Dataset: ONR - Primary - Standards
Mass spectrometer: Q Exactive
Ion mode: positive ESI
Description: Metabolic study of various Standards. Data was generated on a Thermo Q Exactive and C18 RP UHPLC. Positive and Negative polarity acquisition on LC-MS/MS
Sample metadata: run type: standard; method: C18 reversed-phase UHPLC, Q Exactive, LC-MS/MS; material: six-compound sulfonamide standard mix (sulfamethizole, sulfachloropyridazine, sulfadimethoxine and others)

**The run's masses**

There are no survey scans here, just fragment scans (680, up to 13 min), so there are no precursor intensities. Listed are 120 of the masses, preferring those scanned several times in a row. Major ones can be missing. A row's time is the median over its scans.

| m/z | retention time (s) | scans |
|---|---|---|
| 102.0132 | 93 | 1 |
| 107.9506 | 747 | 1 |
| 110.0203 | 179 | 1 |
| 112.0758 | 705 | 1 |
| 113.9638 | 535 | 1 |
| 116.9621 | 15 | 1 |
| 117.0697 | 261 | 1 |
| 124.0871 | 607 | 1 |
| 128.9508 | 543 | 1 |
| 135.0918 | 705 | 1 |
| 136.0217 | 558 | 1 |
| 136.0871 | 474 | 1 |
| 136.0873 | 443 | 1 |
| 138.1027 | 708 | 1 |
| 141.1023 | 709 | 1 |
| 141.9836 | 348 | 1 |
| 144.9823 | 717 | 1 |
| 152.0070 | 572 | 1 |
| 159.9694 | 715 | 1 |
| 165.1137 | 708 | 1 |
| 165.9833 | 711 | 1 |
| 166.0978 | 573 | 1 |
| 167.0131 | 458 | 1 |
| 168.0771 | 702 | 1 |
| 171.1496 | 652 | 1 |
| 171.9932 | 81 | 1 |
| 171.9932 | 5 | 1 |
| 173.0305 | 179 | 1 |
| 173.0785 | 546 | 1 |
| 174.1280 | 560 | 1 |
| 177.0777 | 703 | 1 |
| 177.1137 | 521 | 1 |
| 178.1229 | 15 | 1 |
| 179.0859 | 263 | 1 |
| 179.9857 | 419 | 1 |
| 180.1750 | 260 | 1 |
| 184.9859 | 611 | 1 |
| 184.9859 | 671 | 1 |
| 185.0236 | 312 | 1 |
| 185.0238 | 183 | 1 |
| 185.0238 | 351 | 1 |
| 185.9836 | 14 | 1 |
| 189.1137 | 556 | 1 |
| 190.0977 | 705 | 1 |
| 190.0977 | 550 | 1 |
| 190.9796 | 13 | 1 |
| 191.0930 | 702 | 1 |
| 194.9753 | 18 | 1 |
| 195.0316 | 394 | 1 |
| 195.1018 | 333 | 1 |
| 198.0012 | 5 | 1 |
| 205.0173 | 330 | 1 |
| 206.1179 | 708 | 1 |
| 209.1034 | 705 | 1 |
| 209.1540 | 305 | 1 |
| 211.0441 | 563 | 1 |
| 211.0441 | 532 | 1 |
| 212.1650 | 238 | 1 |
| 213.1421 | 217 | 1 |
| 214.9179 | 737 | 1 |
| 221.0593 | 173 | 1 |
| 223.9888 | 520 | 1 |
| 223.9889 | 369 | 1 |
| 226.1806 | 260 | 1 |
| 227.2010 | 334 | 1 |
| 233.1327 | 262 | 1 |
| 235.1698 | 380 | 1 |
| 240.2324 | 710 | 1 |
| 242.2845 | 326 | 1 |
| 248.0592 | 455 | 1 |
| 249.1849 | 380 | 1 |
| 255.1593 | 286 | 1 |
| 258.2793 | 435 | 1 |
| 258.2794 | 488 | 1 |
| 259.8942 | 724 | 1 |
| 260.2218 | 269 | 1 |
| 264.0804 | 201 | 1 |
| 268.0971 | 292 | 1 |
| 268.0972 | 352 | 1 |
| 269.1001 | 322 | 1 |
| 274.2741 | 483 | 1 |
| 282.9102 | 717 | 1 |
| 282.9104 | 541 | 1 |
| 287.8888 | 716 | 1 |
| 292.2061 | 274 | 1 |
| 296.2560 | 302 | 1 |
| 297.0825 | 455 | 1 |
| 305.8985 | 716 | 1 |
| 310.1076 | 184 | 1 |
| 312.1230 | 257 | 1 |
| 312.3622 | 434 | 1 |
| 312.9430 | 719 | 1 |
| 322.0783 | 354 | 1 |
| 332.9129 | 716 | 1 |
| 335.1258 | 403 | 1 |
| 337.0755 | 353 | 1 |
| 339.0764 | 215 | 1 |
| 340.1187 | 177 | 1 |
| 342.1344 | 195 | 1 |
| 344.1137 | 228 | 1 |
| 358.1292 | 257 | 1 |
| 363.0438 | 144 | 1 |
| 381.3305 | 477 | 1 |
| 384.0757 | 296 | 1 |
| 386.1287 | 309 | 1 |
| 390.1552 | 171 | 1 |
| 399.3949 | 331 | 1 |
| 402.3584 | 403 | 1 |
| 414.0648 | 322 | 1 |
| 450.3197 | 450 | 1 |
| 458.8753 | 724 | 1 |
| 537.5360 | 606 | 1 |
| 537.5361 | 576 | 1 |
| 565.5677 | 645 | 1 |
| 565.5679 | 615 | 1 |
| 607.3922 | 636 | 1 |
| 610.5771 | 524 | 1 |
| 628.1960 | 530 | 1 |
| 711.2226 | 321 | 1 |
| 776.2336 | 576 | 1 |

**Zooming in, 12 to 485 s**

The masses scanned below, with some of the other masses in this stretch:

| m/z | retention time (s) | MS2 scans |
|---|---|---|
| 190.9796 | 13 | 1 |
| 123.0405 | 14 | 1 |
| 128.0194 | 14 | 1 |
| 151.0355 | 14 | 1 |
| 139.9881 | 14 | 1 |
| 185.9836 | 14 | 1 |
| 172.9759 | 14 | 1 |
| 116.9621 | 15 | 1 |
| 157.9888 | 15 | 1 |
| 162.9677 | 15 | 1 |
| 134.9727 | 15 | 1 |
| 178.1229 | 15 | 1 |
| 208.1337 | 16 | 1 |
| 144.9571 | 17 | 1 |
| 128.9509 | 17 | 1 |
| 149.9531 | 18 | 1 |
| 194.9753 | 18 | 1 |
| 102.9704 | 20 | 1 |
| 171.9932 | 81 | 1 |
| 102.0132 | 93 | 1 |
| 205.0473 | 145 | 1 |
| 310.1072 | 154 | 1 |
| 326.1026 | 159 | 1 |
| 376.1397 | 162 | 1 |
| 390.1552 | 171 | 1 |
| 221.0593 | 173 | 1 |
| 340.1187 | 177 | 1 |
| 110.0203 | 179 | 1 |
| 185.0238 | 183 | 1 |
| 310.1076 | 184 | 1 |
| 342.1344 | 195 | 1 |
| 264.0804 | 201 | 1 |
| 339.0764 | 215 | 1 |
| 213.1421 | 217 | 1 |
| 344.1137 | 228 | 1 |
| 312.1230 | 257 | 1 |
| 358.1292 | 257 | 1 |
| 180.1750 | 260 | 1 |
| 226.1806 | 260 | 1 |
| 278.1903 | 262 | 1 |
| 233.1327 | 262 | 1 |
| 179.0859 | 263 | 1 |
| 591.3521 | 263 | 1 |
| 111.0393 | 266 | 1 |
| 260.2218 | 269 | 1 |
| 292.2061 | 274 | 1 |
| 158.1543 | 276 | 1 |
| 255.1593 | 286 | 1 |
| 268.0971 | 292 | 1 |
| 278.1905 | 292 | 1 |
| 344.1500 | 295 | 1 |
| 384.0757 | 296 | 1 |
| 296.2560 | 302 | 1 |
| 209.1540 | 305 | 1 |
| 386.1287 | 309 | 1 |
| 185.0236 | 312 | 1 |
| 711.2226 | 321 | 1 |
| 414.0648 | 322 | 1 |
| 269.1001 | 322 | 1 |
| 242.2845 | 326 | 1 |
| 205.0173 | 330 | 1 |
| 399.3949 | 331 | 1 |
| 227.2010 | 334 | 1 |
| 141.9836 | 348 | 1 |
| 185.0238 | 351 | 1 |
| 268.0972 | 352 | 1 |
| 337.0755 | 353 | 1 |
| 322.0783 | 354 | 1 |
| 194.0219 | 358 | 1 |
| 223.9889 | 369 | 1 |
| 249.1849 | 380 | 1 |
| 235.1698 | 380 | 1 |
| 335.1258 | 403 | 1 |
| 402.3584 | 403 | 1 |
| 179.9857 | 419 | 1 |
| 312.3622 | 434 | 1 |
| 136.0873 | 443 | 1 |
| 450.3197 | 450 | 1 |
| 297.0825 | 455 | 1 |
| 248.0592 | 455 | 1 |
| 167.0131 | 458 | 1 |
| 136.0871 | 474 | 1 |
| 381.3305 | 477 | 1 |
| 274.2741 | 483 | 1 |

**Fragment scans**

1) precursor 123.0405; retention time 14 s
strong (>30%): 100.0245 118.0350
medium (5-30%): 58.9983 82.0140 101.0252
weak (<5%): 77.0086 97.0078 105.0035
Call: Reads as magnesium adduct ion (MgC4H7N2O+). (p = 0.89)

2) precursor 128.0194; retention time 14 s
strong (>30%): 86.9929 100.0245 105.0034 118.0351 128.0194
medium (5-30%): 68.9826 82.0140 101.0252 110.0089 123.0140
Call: Reads as magnesium adduct ion (MgC3H6NO3+). (p = 0.73)

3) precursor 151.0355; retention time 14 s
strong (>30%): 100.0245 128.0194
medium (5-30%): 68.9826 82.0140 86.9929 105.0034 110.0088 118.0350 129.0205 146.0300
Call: Reads as magnesium adduct ion (MgC5H7N2O2+). (p = 0.79)

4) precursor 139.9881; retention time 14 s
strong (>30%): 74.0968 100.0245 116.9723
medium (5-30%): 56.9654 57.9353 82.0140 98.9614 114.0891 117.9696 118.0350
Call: Likely inorganic or metal-containing ion. (p = 0.80)

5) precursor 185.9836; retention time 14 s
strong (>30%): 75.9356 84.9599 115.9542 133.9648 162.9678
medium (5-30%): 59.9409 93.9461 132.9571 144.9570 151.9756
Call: Likely inorganic or metal-containing ion. (p = 0.80)

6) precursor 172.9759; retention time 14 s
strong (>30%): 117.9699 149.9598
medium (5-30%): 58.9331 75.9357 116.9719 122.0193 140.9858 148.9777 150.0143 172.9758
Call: Likely inorganic or metal-containing ion. (p = 0.80)

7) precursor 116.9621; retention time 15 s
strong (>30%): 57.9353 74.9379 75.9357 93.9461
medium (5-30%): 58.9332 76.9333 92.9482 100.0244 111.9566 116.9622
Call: Likely inorganic or metal-containing ion. (p = 0.80)

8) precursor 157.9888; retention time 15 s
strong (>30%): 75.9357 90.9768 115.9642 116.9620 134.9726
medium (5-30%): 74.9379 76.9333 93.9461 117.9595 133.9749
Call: Likely inorganic or metal-containing ion. (p = 0.80)

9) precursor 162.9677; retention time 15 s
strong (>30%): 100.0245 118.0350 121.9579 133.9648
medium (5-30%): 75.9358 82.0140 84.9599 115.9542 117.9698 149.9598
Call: Likely inorganic or metal-containing ion. (p = 0.80)

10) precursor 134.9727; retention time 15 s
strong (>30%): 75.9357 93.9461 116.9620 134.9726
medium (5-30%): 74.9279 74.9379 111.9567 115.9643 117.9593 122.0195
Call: Likely inorganic or metal-containing ion. (p = 0.80)

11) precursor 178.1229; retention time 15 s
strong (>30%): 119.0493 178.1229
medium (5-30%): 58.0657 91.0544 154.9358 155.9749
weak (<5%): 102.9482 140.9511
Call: The ion is C11H16NO+. A better scan would help confirm this. (p = 0.98).
Assigned peaks: 58.0657 C3H8N+; 91.0544 C7H7+ (loss of C4H9NO); 119.0493 C8H7O+ (loss of C3H9N); 178.1229 C11H16NO+ precursor
Chance of each structure for C11H16NO [M]+: trimethyl(phenacyl)azanium, C[N+](C)(C)CC(=O)c1ccccc1 0.20; (3-formylphenyl)methyl-trimethylazanium, C[N+](C)(C)Cc1cccc(C=O)c1 0.16; (2-formylphenyl)methyl-trimethylazanium, C[N+](C)(C)Cc1ccccc1C=O 0.15; (4-formylphenyl)methyl-trimethylazanium, C[N+](C)(C)Cc1ccc(C=O)cc1 0.03; something else 0.46

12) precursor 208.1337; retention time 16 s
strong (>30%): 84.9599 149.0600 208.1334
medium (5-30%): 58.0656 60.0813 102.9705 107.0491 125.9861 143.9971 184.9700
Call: Tentative composition C12H18NO2+.

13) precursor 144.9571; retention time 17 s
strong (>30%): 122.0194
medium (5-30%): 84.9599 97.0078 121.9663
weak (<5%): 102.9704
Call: Likely inorganic or metal-containing ion. (p = 0.80)

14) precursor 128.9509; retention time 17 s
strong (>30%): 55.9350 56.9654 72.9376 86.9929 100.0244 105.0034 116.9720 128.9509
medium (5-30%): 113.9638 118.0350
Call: Tentative composition C2H3Cl2O2+. A better scan would help confirm this. Some main peaks are unassigned, so the spectrum may be mixed.

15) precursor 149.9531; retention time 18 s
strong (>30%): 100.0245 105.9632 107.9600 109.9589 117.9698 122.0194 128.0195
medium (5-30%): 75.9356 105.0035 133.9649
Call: Likely inorganic or metal-containing ion. A better scan would help confirm this. (p = 0.74)

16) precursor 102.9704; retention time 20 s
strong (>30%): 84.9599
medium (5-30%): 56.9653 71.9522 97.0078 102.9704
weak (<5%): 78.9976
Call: Likely inorganic or metal-containing ion. (p = 0.80)

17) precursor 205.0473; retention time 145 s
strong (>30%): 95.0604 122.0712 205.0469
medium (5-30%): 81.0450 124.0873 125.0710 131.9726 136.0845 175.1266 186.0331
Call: Likely formula C6H9N3O3S ([M+H]+, ion C6H10N3O3S+). What was isolated is the M+1 isotope of that ion. (p = 0.75)

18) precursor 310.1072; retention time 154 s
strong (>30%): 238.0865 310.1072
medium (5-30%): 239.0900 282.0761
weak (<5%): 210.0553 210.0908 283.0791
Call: Tentative composition C18H16NO4+. (p = 0.58).
Assigned peaks: 210.0553 C13H8NO2+; 238.0865 C15H12NO2+ (loss of C3H4O2); 282.0761 C16H12NO4+ (loss of C2H4); 310.1072 C18H16NO4+ precursor

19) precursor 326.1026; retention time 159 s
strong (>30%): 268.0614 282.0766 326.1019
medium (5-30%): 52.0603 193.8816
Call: Tentative composition C18H16NO5+. (p = 0.52).
Assigned peaks: 268.0614 C15H10NO4+ (loss of C3H6O); 282.0766 C16H12NO4+ (loss of C2H4O); 326.1019 C18H16NO5+ precursor
Chance of each structure for C18H15NO5 [M+H]+: enterocarpam I, COc1cccc2c1c(OC)c1c3c(cc(O)c(OC)c32)C(O)=N1 0.15; COc1cc2c3c(c1OC)c1c4c(ccc1c(=O)n3CC2)OCO4 0.04; something else 0.81

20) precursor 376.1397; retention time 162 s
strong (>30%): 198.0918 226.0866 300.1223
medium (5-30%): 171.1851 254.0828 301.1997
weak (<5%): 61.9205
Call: Likely formula C19H21NO7 ([M+H]+, ion C19H22NO7+). (p = 0.89).
Assigned peaks: 198.0918 C13H12NO+; 226.0866 C14H12NO2+; 254.0828 C15H12NO3+; 300.1223 C17H18NO4+ (loss of C2H4O3)

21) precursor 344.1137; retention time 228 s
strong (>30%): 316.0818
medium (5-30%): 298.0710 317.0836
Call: Likely formula C18H17NO6 ([M+H]+, ion C18H18NO6+). (p = 0.76).
Assigned peaks: 298.0710 C16H12NO5+ (loss of C2H6O); 316.0818 C16H14NO6+ (loss of C2H4)

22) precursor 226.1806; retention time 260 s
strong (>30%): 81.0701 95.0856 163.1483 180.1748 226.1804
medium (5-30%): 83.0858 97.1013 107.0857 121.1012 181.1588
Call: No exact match. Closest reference: FA 13:1;O2 ([M+H-H2O]+ 227.1642), shifted by -0.9840 (+HN -O). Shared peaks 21, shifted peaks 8. That gives C13H24NO2+. Probably O replaced by NH (such as acid to amide); the site is not known. The scaffold is a hypothesis.
Assigned peaks: 81.0701 C6H9+; 83.0858 C6H11+; 95.0856 C7H11+; 97.1013 C7H13+; 107.0857 C8H11+; 121.1012 C9H13+; 163.1483 C12H19+ (loss of CH5NO2); 180.1748 C12H22N+ (loss of CH2O2); 181.1588 C12H21O+ (loss of CH3NO); 226.1804 C13H24NO2+ precursor

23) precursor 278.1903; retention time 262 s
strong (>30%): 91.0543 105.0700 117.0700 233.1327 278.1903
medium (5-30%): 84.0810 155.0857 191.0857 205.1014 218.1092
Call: Neutral formula C20H23N ([M+H]+); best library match Amitriptyline, SMILES C(CC=C1c2ccccc2CCc2ccccc21)N(C)C.
Assigned peaks: 84.0810 C5H10N+; 91.0543 C7H7+ benzyl/tropylium; 105.0700 C8H9+; 117.0700 C9H9+; 155.0857 C12H11+; 191.0857 C15H11+ (loss of C5H13N); 205.1014 C16H13+ (loss of C4H11N); 218.1092 C17H14+•; 233.1327 C18H17+ (loss of C2H7N); 278.1903 C20H24N+ precursor

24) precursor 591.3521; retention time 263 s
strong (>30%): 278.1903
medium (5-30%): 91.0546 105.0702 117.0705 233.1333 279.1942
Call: Unknown.

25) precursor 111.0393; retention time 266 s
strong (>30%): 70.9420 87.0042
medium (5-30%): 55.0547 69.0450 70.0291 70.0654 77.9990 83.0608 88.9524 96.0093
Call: No annotation.

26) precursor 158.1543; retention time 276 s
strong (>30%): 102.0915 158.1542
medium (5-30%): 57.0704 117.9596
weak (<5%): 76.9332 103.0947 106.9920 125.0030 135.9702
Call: Likely formula C9H19NO ([M+H]+, ion C9H20NO+). (p = 0.96).
Assigned peaks: 57.0704 C4H9+; 102.0915 C5H12NO+ (loss of C4H8); 158.1542 C9H20NO+ precursor

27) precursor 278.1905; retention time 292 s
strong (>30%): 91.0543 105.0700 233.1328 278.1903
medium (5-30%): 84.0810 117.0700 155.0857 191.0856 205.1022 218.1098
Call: Amitriptyline, C20H23N, [M+H]+, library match (level 2). SMILES CN(C)CCC=C1c2ccccc2CCc2ccccc21.
Assigned peaks: 84.0810 C5H10N+; 91.0543 C7H7+ benzyl/tropylium; 105.0700 C8H9+; 117.0700 C9H9+; 155.0857 C12H11+; 191.0856 C15H11+ (loss of C5H13N); 205.1022 C16H13+ (loss of C4H11N); 218.1098 C17H14+•; 233.1328 C18H17+ (loss of C2H7N); 278.1903 C20H24N+ precursor

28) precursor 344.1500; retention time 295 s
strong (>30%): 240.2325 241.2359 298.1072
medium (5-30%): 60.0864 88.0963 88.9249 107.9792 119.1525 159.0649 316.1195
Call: Tentative composition C19H22NO5+. Some main peaks are unassigned, so the spectrum may be mixed.

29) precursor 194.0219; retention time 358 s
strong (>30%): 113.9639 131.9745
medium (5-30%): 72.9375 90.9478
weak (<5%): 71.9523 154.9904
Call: Likely inorganic or metal-containing ion. (p = 0.80)

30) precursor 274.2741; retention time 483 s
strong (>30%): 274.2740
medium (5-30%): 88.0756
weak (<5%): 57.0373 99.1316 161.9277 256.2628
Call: Likely formula C16H35NO2 ([M+H]+, ion C16H36NO2+). (p = 0.89).
Assigned peaks: 88.0756 C4H10NO+; 256.2628 C16H34NO+ (loss of H2O); 274.2740 C16H36NO2+ precursor
Chance of each structure: Lauryldiethanolamine, CCCCCCCCCCCCN(CCO)CCO as [M+H]+ 0.48; Palmitic acid, CCCCCCCCCCCCCCCC(=O)O as [M+NH4]+ 0.08; something else 0.44

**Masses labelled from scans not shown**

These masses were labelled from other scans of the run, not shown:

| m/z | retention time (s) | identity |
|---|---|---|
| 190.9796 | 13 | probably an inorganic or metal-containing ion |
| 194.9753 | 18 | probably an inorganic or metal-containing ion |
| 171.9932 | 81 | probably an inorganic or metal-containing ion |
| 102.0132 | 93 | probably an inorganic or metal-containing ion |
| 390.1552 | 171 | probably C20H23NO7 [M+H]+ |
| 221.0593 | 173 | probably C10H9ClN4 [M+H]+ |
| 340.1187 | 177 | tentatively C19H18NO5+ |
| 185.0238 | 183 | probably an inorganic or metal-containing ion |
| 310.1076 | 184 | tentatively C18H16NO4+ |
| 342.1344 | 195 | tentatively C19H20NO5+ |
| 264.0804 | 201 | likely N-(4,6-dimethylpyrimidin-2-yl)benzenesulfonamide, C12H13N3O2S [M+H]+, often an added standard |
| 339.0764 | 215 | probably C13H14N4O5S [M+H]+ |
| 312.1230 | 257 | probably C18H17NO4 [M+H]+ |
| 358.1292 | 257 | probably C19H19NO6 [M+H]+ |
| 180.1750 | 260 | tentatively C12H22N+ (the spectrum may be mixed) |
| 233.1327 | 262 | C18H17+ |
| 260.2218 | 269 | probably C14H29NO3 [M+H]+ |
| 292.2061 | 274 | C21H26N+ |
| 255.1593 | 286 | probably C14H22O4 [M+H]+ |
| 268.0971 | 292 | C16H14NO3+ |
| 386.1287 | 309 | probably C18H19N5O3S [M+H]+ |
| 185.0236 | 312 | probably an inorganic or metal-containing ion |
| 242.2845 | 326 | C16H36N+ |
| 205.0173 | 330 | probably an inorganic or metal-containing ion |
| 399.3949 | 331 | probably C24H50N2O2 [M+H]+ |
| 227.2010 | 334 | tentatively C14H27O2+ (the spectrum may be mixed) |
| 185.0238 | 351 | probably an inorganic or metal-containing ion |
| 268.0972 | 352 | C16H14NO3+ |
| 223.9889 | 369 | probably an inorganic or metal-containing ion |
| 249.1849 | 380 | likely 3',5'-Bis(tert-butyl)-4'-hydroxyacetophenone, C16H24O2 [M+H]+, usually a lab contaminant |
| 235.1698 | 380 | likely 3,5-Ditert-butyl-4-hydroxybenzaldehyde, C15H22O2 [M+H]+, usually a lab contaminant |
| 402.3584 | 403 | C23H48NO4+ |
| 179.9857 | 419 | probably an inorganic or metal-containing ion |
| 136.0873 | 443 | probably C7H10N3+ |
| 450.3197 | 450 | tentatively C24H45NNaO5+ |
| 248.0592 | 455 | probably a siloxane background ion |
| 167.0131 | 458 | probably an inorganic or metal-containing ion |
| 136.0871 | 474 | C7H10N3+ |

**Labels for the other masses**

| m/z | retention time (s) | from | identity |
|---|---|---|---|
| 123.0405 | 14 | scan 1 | probably a magnesium adduct ion |
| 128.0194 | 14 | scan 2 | probably a magnesium adduct ion |
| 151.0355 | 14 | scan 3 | probably a magnesium adduct ion |
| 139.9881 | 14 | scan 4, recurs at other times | probably an inorganic or metal-containing ion (perhaps background, or a peak's tail) |
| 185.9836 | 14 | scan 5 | probably an inorganic or metal-containing ion |
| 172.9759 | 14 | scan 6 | probably an inorganic or metal-containing ion |
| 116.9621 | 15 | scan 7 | probably an inorganic or metal-containing ion |
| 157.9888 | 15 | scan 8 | probably an inorganic or metal-containing ion |
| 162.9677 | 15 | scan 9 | probably an inorganic or metal-containing ion |
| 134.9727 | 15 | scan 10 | probably an inorganic or metal-containing ion |
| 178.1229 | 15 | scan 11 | probably C11H16NO+ |
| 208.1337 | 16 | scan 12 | tentatively C12H18NO2+ |
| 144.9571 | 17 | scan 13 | probably an inorganic or metal-containing ion |
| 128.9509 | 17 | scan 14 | tentatively C2H3Cl2O2+ (the spectrum may be mixed) |
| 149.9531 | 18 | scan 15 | probably an inorganic or metal-containing ion |
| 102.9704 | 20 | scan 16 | probably an inorganic or metal-containing ion |
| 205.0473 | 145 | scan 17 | perhaps an isotope peak of C6H10N3O3S+ |
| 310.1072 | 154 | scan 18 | tentatively C18H16NO4+ |
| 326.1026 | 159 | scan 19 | tentatively C18H16NO5+ |
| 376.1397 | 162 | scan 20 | probably C19H21NO7 [M+H]+ |
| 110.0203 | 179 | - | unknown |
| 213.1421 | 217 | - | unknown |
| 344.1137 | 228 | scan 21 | probably C18H17NO6 [M+H]+ |
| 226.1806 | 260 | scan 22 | C13H24NO2+ |
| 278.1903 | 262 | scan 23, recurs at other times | putatively Amitriptyline, C20H23N [M+H]+ (perhaps background, or a peak's tail) |
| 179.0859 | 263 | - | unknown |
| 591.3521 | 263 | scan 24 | unknown |
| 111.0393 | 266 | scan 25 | unknown |
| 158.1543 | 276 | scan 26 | probably C9H19NO [M+H]+ |
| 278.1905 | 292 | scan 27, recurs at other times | putatively Amitriptyline, C20H23N [M+H]+ (perhaps background, or a peak's tail) |
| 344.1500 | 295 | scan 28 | tentatively C19H22NO5+ (the spectrum may be mixed) |
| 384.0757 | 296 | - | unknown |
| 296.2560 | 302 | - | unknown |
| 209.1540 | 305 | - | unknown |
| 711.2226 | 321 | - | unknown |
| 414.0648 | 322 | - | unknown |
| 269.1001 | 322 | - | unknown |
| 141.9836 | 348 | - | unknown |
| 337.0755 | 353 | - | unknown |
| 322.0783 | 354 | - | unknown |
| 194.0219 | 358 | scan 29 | probably an inorganic or metal-containing ion |
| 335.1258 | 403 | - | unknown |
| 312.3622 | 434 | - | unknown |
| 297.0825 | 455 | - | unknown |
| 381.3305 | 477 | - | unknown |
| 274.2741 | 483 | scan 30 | probably C16H35NO2 [M+H]+ |